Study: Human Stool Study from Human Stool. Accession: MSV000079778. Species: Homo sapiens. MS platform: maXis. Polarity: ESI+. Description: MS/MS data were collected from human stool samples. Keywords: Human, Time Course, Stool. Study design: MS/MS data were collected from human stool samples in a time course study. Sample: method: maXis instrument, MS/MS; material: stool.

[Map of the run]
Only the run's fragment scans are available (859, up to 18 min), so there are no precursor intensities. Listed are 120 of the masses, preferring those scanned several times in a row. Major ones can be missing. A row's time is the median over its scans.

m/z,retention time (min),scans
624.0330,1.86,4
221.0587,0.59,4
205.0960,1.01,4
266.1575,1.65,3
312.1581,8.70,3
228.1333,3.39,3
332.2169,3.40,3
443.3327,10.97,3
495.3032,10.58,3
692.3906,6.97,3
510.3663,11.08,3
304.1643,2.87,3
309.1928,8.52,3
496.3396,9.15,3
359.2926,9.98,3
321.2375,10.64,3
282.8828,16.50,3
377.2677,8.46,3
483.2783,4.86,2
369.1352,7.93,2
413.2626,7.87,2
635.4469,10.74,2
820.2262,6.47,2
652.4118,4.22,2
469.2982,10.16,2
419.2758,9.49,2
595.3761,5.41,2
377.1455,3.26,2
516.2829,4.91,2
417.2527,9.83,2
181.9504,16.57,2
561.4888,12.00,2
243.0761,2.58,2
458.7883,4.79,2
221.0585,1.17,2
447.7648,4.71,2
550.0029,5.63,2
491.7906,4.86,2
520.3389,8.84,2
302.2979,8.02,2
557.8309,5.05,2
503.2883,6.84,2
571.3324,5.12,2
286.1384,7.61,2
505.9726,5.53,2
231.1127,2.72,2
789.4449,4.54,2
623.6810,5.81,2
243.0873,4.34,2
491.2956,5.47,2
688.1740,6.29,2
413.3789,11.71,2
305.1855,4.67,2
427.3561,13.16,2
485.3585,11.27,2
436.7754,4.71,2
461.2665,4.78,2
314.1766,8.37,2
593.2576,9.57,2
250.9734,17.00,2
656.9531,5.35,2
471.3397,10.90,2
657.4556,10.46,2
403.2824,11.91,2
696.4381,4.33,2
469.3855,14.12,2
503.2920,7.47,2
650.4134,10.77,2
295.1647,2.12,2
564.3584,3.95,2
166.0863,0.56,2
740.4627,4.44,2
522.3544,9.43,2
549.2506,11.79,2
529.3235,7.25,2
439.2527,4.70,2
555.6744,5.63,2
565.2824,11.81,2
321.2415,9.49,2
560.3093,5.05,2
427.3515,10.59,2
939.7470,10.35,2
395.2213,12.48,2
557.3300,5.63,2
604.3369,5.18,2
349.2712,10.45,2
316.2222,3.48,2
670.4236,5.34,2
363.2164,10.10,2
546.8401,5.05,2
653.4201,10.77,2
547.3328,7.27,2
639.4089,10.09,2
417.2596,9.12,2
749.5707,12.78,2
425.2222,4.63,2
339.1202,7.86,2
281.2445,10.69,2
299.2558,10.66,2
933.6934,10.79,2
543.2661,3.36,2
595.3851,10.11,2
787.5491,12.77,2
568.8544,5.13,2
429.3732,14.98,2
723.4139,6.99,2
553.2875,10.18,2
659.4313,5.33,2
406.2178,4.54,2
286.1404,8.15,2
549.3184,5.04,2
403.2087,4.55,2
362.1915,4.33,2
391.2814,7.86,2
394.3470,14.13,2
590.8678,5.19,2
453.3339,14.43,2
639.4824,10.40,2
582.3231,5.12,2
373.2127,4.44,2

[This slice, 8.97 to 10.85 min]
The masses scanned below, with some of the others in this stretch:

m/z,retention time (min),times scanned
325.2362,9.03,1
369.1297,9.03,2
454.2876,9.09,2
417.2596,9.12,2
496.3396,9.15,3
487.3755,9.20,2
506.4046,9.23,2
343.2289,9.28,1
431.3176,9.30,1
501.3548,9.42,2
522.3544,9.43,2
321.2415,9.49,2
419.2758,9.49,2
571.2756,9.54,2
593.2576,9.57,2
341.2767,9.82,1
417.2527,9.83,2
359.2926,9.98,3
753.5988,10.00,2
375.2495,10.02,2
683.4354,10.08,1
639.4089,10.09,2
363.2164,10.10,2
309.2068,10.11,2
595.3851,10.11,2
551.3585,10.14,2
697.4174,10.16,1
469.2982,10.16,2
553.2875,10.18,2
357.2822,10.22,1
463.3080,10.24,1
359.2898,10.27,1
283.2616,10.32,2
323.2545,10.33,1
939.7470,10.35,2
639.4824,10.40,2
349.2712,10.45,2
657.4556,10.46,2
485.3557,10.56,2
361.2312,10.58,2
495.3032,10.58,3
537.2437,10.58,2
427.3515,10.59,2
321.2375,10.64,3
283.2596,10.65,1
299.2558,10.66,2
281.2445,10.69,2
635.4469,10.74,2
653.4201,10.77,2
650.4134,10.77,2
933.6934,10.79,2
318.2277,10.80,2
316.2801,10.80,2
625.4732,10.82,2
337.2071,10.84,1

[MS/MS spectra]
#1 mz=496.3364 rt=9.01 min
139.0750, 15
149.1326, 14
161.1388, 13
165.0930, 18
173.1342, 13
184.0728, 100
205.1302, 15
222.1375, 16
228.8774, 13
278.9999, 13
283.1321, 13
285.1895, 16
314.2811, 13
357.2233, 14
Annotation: The ion is C24H51NO7P+. A better scan would help confirm this.

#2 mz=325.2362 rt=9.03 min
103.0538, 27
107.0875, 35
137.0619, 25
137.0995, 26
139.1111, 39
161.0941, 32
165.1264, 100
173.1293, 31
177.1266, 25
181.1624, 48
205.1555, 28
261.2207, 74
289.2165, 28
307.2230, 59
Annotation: Best ion formula, uncertain: C19H33O4+.

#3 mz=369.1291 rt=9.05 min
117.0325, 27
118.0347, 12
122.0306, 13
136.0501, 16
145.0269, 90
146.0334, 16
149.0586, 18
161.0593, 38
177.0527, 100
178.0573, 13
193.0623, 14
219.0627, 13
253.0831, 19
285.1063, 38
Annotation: Best ion formula, uncertain: C19H22NaO6+.
Assigned peaks:
- 253.0831 C14H14NaO3+
- 219.0627 C10H12NaO4+
- 193.0623 C12H10NaO+
- 177.0527 C8H10NaO3+
- 145.0269 C7H6NaO2+

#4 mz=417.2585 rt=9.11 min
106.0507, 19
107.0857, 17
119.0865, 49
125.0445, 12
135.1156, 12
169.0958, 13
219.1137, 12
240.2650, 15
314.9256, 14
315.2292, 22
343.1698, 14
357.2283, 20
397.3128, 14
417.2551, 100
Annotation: Formula candidates: C20H37N2O7+, score 0.09.

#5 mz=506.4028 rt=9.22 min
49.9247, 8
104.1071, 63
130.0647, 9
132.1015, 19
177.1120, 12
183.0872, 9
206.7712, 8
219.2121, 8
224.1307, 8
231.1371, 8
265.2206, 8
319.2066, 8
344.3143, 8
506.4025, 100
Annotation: Fragments with one fitting formula: 104.1071 C5H14NO+.

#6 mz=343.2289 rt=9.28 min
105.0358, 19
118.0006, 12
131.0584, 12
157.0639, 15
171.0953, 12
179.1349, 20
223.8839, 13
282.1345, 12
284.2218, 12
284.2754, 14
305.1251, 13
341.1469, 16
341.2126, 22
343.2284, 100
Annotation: Best ion formula, uncertain: C22H31O3+. A better scan would help confirm this. Much of the strong signal is not assigned to this ion.

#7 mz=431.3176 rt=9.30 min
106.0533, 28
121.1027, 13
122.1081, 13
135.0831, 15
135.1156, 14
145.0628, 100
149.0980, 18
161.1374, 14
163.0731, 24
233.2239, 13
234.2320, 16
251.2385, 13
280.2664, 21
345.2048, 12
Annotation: Best ion formula, uncertain: C27H43O4+. A better scan would help confirm this. Much of the strong signal is not assigned to this ion.

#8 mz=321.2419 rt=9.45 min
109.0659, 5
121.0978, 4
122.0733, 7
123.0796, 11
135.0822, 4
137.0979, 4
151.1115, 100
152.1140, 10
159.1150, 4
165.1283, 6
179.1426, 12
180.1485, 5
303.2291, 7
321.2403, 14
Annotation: The ion is C20H33O3+.
Assigned peaks:
- 321.2403 precursor
- 303.2291 C20H31O2+ (H2O lost)
- 179.1426 C12H19O+
- 165.1283 C11H17O+
- 151.1115 C10H15O+
- 137.0979 C9H13O+
- 123.0796 C8H11O+
- 109.0659 C7H9O+

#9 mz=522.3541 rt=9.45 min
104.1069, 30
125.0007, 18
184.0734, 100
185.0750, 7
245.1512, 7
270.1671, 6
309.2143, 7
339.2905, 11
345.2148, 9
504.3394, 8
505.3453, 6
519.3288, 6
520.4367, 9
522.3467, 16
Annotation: [M+H]+ of LPC 18:1, C26H52NO7P (rule-based lipid annotation).
Assigned peaks:
- 339.2905 C21H39O3+
- 184.0734 C5H15NO4P+
- 125.0007 C2H6O4P+
- 104.1069 C5H14NO+

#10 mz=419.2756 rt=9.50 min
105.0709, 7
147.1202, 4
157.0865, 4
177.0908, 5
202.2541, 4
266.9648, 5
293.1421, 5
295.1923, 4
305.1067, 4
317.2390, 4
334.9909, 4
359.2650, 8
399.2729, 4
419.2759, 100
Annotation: Best ion formula, uncertain: C25H39O5+. A better scan would help confirm this.

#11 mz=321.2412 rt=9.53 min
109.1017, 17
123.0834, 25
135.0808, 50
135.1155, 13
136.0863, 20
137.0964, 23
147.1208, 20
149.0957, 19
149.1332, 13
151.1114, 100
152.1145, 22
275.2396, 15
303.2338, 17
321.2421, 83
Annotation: The ion is C20H33O3+.
Assigned peaks:
- 321.2421 precursor
- 303.2338 C20H31O2+ (H2O lost)
- 275.2396 C19H31O+ (CH2O2 lost)
- 151.1114 C10H15O+
- 149.1332 C11H17+
- 149.0957 C10H13O+
- 137.0964 C9H13O+
- 135.1155 C10H15+
- 135.0808 C9H11O+
- 109.1017 C8H13+

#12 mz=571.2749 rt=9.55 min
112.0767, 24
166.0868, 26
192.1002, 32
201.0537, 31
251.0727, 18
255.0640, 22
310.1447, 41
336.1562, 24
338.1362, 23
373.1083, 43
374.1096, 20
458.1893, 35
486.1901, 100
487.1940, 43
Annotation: Likely formula C34H38N2O6 ([M+H]+, ion C34H39N2O6+). Likely class: Benzodioxoles. A better scan would help confirm this.
Assigned peaks:
- 486.1901 C29H28NO6+ (C5H11N lost)
- 373.1083 C23H17O5+
- 338.1362 C20H20NO4+
- 310.1447 C19H20NO3+
- 251.0727 C16H11O3+
- 201.0537 C12H9O3+
- 166.0868 C9H12NO2+
- 112.0767 C6H10NO+
Chance of each structure for C34H38N2O6 [M+H]+:
- O=C(C1C=CC(c2ccc3c(c2)OCO3)C(C=Cc2ccc3c(c2)OCO3)C1C(=O)N1CCCCC1)N1CCCCC1 0.23
- O=C(C1C=CC(c2ccc3c(c2)OCO3)C(C(=O)N2CCCCC2)C1C=Cc1ccc2c(c1)OCO2)N1CCCCC1 0.10
- Pipercyclobutanamide A(rel), O=C(C=CC1C(C=Cc2ccc3c(c2)OCO3)C(C(=O)N2CCCCC2)C1c1ccc2c(c1)OCO2)N1CCCCC1 0.04
- O=C(C=CC1C(c2ccc3c(c2)OCO3)C=CC(C(=O)N2CCCCC2)C1c1ccc2c(c1)OCO2)N1CCCCC1 0.04
- other 0.59

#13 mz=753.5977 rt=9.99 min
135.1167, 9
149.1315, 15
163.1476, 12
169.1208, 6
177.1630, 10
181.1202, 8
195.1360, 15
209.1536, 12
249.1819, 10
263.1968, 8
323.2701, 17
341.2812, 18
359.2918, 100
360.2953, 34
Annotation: The ion is C48H81O6+. Likely class: Steroids and steroid derivatives.
Assigned peaks:
- 359.2918 C24H39O2+
- 341.2812 C24H37O+
- 209.1536 C13H21O2+
- 177.1630 C13H21+
- 169.1208 C10H17O2+
- 163.1476 C12H19+
- 149.1315 C11H17+
- 135.1167 C10H15+

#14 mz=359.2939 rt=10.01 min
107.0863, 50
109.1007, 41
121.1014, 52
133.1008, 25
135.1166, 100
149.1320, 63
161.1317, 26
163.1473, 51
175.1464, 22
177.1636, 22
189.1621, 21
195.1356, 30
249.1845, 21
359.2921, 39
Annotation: The ion is C24H39O2+. Likely class: Steroids and steroid derivatives.
Assigned peaks:
- 359.2921 precursor
- 249.1845 C16H25O2+
- 189.1621 C14H21+
- 177.1636 C13H21+
- 163.1473 C12H19+
- 161.1317 C12H17+
- 149.1320 C11H17+
- 135.1166 C10H15+
- 133.1008 C10H13+
- 121.1014 C9H13+
- 109.1007 C8H13+
- 107.0863 C8H11+

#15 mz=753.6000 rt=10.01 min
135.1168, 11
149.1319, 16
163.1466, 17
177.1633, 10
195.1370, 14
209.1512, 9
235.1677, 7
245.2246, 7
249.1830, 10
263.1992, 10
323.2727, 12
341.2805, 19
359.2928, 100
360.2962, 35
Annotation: Neutral formula C24H40O3 ([2M+H]+); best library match Lithocholic acid, SMILES CC(CCC(=O)O)C1CCC2C3CCC4CC(O)CCC4(C)C3CCC12C.
Assigned peaks:
- 359.2928 C24H39O2+
- 323.2727 C24H35+
- 263.1992 C17H27O2+
- 249.1830 C16H25O2+
- 245.2246 C18H29+
- 235.1677 C15H23O2+
- 195.1370 C12H19O2+
- 177.1633 C13H21+
- 163.1466 C12H19+
- 149.1319 C11H17+
- 135.1168 C10H15+

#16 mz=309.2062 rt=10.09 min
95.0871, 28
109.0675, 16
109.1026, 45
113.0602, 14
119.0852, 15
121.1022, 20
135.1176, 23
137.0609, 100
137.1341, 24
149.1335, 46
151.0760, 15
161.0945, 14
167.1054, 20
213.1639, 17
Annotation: Best ion formula, uncertain: C18H29O4+.
Assigned peaks:
- 213.1639 C16H21+
- 167.1054 C10H15O2+
- 151.0760 C9H11O2+
- 149.1335 C11H17+
- 137.1341 C10H17+
- 137.0609 C8H9O2+
- 135.1176 C10H15+
- 121.1022 C9H13+
- 119.0852 C9H11+
- 113.0602 C6H9O2+
- 109.1026 C8H13+
- 95.0871 C7H11+
Chance of each structure for C18H28O4 [M+H]+:
- 5-O-Methylembelin, CCCCCCCCCCCC1=C(O)C(=O)C=C(OC)C1=O 0.25
- CC(C)=CCCC(C)=CCCC(C)=CCOC(=O)CC(=O)O 0.10
- other 0.65

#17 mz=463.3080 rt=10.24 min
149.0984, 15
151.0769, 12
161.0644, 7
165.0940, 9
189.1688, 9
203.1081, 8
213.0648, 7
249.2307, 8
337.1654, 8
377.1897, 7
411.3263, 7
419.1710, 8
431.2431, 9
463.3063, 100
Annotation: Best ion formula, uncertain: C27H43O6+. This spectrum alone may not be enough to confirm it.

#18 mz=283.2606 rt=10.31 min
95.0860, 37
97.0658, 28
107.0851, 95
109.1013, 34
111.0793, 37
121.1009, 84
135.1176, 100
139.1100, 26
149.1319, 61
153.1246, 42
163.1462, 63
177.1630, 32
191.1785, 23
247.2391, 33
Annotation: The ion is C18H35O2+. This ion alone may not settle the call.
Assigned peaks:
- 149.1319 C11H17+
- 135.1176 C10H15+
- 121.1009 C9H13+
- 111.0793 C7H11O+
- 109.1013 C8H13+
- 107.0851 C8H11+
- 97.0658 C6H9O+
- 95.0860 C7H11+

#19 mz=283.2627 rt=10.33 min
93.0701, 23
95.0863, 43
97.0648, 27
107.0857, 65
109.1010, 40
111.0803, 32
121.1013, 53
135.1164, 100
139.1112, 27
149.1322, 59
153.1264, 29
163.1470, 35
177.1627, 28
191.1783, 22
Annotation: The ion is C18H35O2+. Likely class: Fatty Acyls.
Assigned peaks:
- 153.1264 C10H17O+
- 149.1322 C11H17+
- 139.1112 C9H15O+
- 135.1164 C10H15+
- 121.1013 C9H13+
- 111.0803 C7H11O+
- 109.1010 C8H13+
- 107.0857 C8H11+
- 97.0648 C6H9O+
- 95.0863 C7H11+
- 93.0701 C7H9+

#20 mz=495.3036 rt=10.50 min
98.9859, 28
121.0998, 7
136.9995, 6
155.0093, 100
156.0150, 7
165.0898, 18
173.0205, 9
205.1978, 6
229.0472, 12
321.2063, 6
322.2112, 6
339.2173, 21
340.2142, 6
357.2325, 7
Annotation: Best ion formula, uncertain: C24H48O8P+. A better scan would help confirm this.
Assigned peaks:
- 229.0472 C6H14O7P+
- 205.1978 C15H25+
- 173.0205 C3H10O6P+
- 165.0898 C10H13O2+
- 155.0093 C3H8O5P+
- 136.9995 C3H6O4P+
- 121.0998 C9H13+
- 98.9859 H4O4P+

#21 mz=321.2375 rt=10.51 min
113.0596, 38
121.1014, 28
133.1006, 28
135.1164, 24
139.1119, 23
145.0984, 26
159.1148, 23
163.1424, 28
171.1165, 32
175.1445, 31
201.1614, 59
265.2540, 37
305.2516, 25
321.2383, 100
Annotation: Likely formula C18H34O3 ([M+Na]+, ion C18H34NaO3+). This ion alone may not settle the call.
Assigned peaks:
- 321.2383 precursor
- 139.1119 C9H15O+
- 121.1014 C9H13+
- 113.0596 C6H9O2+

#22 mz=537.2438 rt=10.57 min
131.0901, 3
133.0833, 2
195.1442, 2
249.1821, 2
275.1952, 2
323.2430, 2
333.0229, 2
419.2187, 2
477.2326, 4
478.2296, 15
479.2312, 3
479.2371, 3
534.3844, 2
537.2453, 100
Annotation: Likely formula C32H32N4O4 ([M+H]+, ion C32H33N4O4+). A better scan would help confirm this.
Assigned peaks:
- 537.2453 precursor
- 479.2371 C31H31N2O3+ (CH2N2O lost)
- 477.2326 C30H29N4O2+ (C2H4O2 lost)
- 195.1442 C6H19N4O3+
Chance of each structure for C32H32N4O4 [M+H]+:
- CCC1=C(C)C2=CC3=NC(=CC4=NC(=CC5=NC(=CC1=N2)C(C)=C5)C(C)=C4CCC(=O)O)C(CCC(=O)O)=C3C 0.10
- CCC1=C(C)C2=NC1=CC1=NC(=CC3=NC(=CC4=NC(=C2)C(C)=C4C(=O)O)C(CCC(=O)O)=C3C)C(C)=C1CC 0.03
- other 0.87

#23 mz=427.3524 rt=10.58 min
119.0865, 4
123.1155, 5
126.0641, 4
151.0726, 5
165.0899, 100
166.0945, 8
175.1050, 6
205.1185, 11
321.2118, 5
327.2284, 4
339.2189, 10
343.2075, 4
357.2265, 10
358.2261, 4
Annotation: Likely formula C29H46O2 ([M+H]+, ion C29H47O2+). A better scan would help confirm this.
Assigned peaks:
- 165.0899 C10H13O2+
- 123.1155 C9H15+

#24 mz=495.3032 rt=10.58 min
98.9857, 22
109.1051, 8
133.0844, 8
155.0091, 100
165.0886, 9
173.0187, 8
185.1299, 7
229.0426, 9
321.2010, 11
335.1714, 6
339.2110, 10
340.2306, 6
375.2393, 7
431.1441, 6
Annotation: Best ion formula, uncertain: C24H48O8P+. A better scan would help confirm this.
Assigned peaks:
- 155.0091 C3H8O5P+
- 133.0844 C6H13O3+
- 98.9857 H4O4P+

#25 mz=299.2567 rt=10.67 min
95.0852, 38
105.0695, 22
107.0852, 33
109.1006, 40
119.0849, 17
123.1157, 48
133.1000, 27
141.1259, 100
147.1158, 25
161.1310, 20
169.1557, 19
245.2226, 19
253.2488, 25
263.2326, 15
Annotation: Elutes with scan 21, and together they fit one molecule, C18H34O3, as [M+Na]+ there and [M+H]+ here. [M+H]+ of C18H34O3; best candidate, uncertain: 10-Oxooctadecanoic acid, CCCCCCCCC(=O)CCCCCCCCC(=O)O. Likely class: Fatty Acyls.
Assigned peaks:
- 161.1310 C12H17+
- 147.1158 C11H15+
- 141.1259 C9H17O+
- 133.1000 C10H13+
- 123.1157 C9H15+
- 119.0849 C9H11+
- 109.1006 C8H13+
- 107.0852 C8H11+
- 105.0695 C8H9+
- 95.0852 C7H11+
Chance of each structure for C18H34O3 [M+H]+:
- 10-Oxooctadecanoic acid, CCCCCCCCC(=O)CCCCCCCCC(=O)O 0.63
- FA 18:1+1O, CCCCCCCCC1OC1CCCCCCCC(=O)O 0.04
- other 0.33

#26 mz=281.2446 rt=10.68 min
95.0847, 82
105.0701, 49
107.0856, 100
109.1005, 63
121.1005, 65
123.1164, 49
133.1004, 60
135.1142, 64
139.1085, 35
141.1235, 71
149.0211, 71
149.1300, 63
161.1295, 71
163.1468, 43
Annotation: Appears at about the same time as scan 25, and the two masses fit one molecule, C18H34O3, as [M+H]+ there and [M+H-H2O]+ here. That would make the ion C18H33O2+.
Assigned peaks:
- 163.1468 C12H19+
- 133.1004 C10H13+
- 123.1164 C9H15+
- 121.1005 C9H13+
- 109.1005 C8H13+
- 107.0856 C8H11+
- 105.0701 C8H9+
- 95.0847 C7H11+

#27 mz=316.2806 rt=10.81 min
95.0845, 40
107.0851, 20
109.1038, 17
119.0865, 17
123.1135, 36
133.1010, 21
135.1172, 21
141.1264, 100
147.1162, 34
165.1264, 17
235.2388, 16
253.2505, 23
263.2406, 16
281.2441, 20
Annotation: Best ion formula, uncertain: C18H38NO3+. A better scan would help confirm this.
Assigned peaks:
- 263.2406 C18H31O+ (2 H2O + NH3 lost)
- 253.2505 C17H33O+ (CH5NO2 lost)
- 165.1264 C11H17O+
- 147.1162 C11H15+
- 141.1264 C9H17O+
- 135.1172 C10H15+
- 133.1010 C10H13+
- 119.0865 C9H11+
- 107.0851 C8H11+
- 95.0845 C7H11+

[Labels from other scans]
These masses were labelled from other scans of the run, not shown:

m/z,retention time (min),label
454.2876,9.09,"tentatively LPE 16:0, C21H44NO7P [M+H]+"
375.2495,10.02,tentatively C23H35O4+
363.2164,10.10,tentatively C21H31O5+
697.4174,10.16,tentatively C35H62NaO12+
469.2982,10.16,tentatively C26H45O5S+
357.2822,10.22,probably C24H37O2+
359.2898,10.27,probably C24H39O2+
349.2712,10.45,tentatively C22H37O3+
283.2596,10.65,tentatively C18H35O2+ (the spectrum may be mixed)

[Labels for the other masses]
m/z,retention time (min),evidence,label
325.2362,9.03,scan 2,tentatively C19H33O4+
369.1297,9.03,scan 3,tentatively C19H22NaO6+
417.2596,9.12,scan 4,unlabelled
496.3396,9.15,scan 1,probably C24H51NO7P+
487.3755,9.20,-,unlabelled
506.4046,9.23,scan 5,unlabelled
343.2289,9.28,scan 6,tentatively C22H31O3+ (the spectrum may be mixed)
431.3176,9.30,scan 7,tentatively C27H43O4+ (the spectrum may be mixed)
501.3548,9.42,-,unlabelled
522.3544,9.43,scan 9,"LPC 18:1, C26H52NO7P [M+H]+"
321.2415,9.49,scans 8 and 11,C20H33O3+
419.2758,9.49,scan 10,tentatively C25H39O5+
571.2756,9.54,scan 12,probably C34H38N2O6 [M+H]+
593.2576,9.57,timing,probably [M+Na]+ of the molecule that gives 571.2756 (C34H38N2O6)
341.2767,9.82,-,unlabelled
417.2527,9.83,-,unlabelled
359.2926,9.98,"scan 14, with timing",probably [M+H-H2O]+ of the molecule that gives 753.5988 (putatively Lithocholic acid)
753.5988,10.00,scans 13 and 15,"putatively Lithocholic acid, C24H40O3 [2M+H]+"
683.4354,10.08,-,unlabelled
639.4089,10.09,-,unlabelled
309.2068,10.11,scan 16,tentatively C18H29O4+
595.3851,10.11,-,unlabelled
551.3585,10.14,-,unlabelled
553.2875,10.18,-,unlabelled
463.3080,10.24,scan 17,tentatively C27H43O6+
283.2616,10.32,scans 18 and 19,probably C18H35O2+
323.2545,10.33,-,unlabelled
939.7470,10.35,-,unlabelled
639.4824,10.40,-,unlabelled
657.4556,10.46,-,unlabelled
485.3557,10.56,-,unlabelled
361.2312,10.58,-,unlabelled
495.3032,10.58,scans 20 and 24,tentatively C24H48O8P+
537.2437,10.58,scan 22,probably C32H32N4O4 [M+H]+
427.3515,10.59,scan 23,probably C29H46O2 [M+H]+
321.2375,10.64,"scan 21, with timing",probably [M+Na]+ of the molecule that gives 299.2558 (tentatively 10-Oxooctadecanoic acid)
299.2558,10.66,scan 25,"tentatively 10-Oxooctadecanoic acid, C18H34O3 [M+H]+"
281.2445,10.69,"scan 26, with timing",probably [M+H-H2O]+ of the molecule that gives 299.2558 (tentatively 10-Oxooctadecanoic acid)
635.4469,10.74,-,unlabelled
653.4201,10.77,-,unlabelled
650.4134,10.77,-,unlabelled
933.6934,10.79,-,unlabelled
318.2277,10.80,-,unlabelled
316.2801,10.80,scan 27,tentatively C18H38NO3+
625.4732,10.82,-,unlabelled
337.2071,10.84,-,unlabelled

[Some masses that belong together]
- At 9.54 min, 2 masses probably come from one molecule, C34H38N2O6: 571.2756 [M+H]+ and 593.2576 [M+Na]+.
- At 10.00 min, 2 masses probably come from one molecule, putatively Lithocholic acid (C24H40O3): 753.5988 [2M+H]+ and 359.2926 [M+H-H2O]+.
- At 10.66 min, 3 masses probably come from one molecule, tentatively 10-Oxooctadecanoic acid (C18H34O3): 299.2558 [M+H]+, 321.2375 [M+Na]+ and 281.2445 [M+H-H2O]+.